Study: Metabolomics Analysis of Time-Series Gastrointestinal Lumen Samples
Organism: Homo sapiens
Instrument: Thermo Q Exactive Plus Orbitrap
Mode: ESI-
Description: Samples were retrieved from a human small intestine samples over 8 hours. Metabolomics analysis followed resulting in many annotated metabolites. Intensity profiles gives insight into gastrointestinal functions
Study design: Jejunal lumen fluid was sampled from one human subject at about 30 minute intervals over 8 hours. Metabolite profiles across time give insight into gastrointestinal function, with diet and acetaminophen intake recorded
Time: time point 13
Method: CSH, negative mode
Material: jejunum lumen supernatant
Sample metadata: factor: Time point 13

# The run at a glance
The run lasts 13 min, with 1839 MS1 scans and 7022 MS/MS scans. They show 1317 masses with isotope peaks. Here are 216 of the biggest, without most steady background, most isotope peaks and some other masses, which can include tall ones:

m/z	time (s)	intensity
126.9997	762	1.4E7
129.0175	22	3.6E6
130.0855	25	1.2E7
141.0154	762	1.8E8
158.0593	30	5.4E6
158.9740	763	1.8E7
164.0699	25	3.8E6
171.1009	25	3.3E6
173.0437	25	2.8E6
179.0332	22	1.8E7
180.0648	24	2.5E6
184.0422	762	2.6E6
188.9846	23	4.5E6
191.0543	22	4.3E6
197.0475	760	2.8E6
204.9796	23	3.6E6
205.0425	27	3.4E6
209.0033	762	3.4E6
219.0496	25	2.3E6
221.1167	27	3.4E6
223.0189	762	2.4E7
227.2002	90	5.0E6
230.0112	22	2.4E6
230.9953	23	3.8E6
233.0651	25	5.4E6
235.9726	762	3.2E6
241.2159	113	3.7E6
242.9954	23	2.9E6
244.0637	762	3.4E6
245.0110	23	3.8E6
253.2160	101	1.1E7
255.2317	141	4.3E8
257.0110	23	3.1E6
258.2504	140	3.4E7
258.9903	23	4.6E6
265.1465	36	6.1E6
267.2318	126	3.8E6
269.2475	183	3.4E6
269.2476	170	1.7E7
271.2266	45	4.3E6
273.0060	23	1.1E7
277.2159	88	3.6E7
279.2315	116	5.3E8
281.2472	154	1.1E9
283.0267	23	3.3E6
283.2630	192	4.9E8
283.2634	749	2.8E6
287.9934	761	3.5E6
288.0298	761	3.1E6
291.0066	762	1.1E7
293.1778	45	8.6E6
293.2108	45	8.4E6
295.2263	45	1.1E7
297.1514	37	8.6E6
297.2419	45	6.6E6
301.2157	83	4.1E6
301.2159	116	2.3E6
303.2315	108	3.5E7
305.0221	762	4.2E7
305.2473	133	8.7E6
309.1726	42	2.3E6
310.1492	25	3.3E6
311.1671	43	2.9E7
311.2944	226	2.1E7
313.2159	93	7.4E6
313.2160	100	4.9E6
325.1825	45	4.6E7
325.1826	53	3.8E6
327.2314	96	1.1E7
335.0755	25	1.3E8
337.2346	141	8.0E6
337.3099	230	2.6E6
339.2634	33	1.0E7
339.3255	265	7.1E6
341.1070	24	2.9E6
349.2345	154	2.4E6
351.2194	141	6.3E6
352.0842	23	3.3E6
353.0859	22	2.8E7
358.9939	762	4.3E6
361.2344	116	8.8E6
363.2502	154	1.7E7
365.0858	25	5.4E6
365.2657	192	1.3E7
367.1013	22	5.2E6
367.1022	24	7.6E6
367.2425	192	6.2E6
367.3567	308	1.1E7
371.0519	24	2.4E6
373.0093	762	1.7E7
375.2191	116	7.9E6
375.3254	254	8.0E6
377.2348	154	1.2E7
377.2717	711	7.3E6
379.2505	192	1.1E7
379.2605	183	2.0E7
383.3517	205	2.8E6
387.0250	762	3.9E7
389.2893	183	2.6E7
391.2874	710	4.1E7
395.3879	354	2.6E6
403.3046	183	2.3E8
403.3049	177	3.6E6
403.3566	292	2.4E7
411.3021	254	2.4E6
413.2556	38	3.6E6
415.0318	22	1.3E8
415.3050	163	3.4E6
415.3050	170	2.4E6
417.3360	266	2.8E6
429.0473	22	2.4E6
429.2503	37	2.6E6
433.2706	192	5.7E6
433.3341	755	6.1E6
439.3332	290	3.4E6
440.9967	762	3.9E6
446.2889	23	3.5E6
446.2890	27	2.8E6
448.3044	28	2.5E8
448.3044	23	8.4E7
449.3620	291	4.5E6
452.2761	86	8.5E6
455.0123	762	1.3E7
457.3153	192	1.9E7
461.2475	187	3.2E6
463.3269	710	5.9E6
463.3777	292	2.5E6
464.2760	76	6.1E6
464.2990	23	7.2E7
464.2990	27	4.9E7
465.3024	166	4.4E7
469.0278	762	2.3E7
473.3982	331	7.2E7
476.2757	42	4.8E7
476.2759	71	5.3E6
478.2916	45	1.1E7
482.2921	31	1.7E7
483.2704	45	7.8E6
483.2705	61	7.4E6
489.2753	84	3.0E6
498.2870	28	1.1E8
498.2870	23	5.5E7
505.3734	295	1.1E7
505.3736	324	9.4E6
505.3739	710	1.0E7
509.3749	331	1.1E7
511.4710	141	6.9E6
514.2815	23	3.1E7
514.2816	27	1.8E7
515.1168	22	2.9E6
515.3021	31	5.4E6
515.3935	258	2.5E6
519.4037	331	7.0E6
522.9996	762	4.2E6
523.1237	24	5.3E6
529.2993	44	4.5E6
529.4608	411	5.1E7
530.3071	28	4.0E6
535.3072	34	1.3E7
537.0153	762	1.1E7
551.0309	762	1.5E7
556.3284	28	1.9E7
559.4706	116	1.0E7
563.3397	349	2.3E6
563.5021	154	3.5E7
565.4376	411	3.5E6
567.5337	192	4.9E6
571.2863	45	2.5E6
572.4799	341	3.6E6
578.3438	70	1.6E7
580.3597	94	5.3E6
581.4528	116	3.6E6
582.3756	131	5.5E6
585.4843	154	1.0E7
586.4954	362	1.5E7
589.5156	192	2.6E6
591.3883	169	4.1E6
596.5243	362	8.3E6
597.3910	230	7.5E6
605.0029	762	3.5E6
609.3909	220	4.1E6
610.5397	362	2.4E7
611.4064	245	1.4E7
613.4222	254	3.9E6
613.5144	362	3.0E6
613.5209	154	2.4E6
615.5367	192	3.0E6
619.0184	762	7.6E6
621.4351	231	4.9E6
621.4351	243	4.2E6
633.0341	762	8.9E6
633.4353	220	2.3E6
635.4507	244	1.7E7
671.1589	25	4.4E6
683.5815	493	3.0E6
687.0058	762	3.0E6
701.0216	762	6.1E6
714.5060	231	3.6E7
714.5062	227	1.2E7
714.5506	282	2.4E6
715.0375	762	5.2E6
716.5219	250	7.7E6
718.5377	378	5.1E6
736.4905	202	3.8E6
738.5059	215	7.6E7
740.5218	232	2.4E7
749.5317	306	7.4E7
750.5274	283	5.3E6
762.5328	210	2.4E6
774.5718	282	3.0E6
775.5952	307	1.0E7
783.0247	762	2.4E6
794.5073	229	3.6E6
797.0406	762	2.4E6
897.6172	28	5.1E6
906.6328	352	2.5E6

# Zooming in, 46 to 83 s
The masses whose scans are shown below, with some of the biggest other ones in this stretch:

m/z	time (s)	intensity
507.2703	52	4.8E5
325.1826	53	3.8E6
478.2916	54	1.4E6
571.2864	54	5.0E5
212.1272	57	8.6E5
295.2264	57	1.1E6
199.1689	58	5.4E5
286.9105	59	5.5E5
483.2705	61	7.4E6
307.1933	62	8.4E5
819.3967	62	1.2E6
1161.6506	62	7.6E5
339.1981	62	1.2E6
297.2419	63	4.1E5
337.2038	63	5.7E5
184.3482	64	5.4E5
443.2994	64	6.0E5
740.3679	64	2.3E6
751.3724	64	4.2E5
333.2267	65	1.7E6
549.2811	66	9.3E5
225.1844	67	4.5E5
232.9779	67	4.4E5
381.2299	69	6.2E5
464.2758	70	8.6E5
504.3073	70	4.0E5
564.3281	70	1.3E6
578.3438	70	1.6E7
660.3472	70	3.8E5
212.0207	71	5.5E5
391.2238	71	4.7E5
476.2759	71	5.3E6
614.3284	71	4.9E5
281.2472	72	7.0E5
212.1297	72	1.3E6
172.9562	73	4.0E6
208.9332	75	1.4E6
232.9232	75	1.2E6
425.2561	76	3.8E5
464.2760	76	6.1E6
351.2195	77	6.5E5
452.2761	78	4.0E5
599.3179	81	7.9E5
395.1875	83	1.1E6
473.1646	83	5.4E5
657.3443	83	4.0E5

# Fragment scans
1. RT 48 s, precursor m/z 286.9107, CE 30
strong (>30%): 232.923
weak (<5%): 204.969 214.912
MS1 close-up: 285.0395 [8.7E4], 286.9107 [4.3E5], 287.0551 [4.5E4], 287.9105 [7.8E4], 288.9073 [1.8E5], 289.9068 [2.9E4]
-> Reads as metal adduct ion. Estimated probability 0.62.

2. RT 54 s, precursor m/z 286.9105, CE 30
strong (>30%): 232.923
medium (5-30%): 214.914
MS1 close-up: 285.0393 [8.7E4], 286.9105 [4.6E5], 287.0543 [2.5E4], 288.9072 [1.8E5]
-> Reads as metal adduct ion. Estimated probability 0.62.

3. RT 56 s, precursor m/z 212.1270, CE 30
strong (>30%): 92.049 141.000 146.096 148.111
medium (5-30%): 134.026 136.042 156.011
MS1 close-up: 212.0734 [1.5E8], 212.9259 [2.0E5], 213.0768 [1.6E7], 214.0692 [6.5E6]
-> Losses from the precursor: CH2O2 + H2O to 148.111. The spectrum may be mixed.

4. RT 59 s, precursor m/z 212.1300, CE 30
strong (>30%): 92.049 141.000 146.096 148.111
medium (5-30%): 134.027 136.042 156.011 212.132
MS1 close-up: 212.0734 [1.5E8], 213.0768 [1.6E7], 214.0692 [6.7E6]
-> Unknown. The spectrum may be mixed.

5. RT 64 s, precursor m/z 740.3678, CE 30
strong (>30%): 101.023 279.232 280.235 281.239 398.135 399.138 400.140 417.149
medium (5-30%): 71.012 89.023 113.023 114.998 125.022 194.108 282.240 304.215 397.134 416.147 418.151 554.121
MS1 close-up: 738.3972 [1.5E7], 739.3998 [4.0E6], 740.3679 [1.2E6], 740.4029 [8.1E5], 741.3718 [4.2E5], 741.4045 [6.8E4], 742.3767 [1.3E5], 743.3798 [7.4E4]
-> Unknown.

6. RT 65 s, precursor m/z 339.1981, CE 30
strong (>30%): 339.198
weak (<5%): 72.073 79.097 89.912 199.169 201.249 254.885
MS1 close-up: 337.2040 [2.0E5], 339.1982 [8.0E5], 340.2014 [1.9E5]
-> Ion formula probably C19H31O3S-. This scan alone may not settle the call.

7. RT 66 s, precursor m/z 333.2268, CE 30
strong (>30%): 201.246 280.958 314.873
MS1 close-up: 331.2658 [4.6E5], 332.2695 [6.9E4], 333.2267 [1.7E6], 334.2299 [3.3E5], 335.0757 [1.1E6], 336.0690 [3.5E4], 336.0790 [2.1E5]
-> Ion formula probably C17H33O6-.

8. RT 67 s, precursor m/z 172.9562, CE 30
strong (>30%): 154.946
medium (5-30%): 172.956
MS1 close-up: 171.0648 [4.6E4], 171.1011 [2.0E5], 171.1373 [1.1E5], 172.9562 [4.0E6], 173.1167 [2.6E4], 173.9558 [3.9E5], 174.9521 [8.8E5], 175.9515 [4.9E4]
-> Ion formula probably C7H3Cl2O-. Possibly formed in the source. Estimated probability 0.84.

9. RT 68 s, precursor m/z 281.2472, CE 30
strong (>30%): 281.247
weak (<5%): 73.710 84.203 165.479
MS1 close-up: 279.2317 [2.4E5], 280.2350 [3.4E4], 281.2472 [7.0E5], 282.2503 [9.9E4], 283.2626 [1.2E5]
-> Ion formula probably C18H33O2-. This scan alone may not settle the call.

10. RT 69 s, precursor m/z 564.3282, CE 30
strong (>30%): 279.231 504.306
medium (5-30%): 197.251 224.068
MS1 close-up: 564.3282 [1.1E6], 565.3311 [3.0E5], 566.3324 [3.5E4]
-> [M+HCOO]- of LPC 18:2, C26H50NO7P (rule-based lipid annotation). The chain is known only by its carbons and double bonds.
Peak assignments: m/z 224.068 C7H15NO5P- | m/z 279.231 C18H31O2- | m/z 504.306 C25H47NO7P-

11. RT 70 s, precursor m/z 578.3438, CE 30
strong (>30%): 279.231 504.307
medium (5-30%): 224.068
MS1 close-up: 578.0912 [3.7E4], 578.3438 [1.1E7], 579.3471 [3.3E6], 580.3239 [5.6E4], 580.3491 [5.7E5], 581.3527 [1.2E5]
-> Comes out with scan 10, and together they fit one molecule, C26H50NO7P, as [M+HCOO]- there and [M+CH3COO]- here. Likely the lipid LPC 18:2 (C26H50NO7P, [M+CH3COO]-). Estimated probability 0.74.
Peak assignments: m/z 224.068 C7H15NO5P- | m/z 279.231 C18H31O2- | m/z 504.307 C25H47NO7P-

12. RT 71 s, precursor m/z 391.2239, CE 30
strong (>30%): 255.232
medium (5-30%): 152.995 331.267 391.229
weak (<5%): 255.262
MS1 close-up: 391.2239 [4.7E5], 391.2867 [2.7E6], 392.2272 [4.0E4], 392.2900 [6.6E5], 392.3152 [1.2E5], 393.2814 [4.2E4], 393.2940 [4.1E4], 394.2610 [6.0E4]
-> C19H36O6P-; most likely C19H37O6P as [M-H]-. No structure assigned. Estimated probability 0.76. Likely class: Glycerophospholipids. The spectrum may be mixed.
Peak assignments: m/z 152.995 C3H6O5P- | m/z 255.232 C16H31O2-
Possible structures for C19H37O6P [M-H]- (probability): 39% CPA(16:0/0:0), CCCCCCCCCCCCCCCC(=O)OCC1COP(=O)(O)O1 | 61% something else

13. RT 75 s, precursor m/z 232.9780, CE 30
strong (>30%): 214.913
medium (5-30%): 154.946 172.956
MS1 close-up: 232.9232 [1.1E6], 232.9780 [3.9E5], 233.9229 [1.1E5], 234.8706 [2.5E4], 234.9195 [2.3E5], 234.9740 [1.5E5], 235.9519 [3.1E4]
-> Reads as inorganic or metal-containing ion. Estimated probability 0.80. The spectrum may be mixed.

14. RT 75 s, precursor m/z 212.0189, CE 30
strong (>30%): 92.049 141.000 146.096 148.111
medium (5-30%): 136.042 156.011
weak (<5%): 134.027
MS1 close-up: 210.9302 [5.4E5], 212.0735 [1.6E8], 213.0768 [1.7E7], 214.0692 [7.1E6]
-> No annotation. The spectrum may be mixed.

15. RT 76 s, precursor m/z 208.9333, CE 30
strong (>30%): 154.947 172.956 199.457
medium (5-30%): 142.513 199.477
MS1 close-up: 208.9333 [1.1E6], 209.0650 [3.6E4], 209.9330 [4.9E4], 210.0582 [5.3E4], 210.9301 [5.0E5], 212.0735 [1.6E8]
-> Ion formula probably C7H4Cl3O-. This scan alone may not settle the call.

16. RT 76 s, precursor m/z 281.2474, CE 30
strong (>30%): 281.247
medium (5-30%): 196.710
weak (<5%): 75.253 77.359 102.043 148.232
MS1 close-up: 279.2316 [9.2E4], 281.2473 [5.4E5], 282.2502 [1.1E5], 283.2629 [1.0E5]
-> Ion formula probably C18H33O2-. This scan alone may not settle the call.

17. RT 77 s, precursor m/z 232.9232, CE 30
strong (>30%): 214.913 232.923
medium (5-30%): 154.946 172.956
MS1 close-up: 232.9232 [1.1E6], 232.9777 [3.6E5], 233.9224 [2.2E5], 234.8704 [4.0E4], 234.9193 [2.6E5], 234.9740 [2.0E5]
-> Reads as inorganic or metal-containing ion. Estimated probability 0.80.

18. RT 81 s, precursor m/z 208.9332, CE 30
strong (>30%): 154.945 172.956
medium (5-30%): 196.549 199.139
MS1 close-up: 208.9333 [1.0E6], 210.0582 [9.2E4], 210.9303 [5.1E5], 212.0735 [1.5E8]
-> C7H4Cl3O-; most likely C7H5Cl3O as [M-H]-. No structure assigned. Estimated probability 0.83.
Peak assignments: m/z 172.956 C7H3Cl2O-

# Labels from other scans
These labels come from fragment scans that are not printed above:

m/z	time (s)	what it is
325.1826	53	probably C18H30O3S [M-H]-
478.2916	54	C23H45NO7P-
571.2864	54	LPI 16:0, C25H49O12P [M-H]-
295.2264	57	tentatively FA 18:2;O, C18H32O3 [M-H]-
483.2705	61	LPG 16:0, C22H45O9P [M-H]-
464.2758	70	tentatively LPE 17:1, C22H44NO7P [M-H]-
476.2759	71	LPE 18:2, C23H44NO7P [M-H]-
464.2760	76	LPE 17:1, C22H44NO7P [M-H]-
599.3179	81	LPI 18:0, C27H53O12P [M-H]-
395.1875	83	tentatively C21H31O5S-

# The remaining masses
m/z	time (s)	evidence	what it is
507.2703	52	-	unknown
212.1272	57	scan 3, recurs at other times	unknown (perhaps background, or a peak's tail)
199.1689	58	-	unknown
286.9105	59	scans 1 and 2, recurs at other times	probably a metal adduct ion (perhaps background, or a peak's tail)
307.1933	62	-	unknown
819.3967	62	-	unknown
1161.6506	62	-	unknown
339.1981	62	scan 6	tentatively C19H31O3S-
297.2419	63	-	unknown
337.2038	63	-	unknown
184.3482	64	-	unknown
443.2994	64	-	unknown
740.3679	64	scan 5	unknown
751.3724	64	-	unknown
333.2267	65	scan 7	tentatively C17H33O6-
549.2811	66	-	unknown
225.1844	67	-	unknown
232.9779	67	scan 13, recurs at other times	probably an inorganic or metal-containing ion (perhaps background, or a peak's tail)
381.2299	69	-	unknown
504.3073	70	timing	probably an in-source fragment of the molecule that gives 578.3438 (likely LPC 18:2)
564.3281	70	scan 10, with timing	probably [M+HCOO]- of the molecule that gives 578.3438 (likely LPC 18:2)
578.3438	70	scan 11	likely LPC 18:2, C26H50NO7P [M+CH3COO]-
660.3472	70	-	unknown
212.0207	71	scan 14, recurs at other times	unknown (perhaps background, or a peak's tail)
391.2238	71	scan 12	probably C19H37O6P [M-H]- (the spectrum may be mixed)
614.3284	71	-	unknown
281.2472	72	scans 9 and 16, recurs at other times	tentatively C18H33O2- (perhaps background, or a peak's tail)
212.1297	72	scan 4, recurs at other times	unknown (perhaps background, or a peak's tail)
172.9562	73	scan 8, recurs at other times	tentatively C7H3Cl2O- (perhaps background, or a peak's tail)
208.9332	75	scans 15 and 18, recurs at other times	probably C7H5Cl3O [M-H]- (perhaps background, or a peak's tail)
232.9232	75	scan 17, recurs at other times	probably an inorganic or metal-containing ion (perhaps background, or a peak's tail)
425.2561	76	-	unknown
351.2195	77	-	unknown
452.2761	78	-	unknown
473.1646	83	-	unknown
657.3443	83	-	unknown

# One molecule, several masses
- At 70 s, 3 masses probably come from one molecule, likely LPC 18:2 (C26H50NO7P): 578.3438 [M+CH3COO]-, 564.3281 [M+HCOO]- and 504.3073 fragment.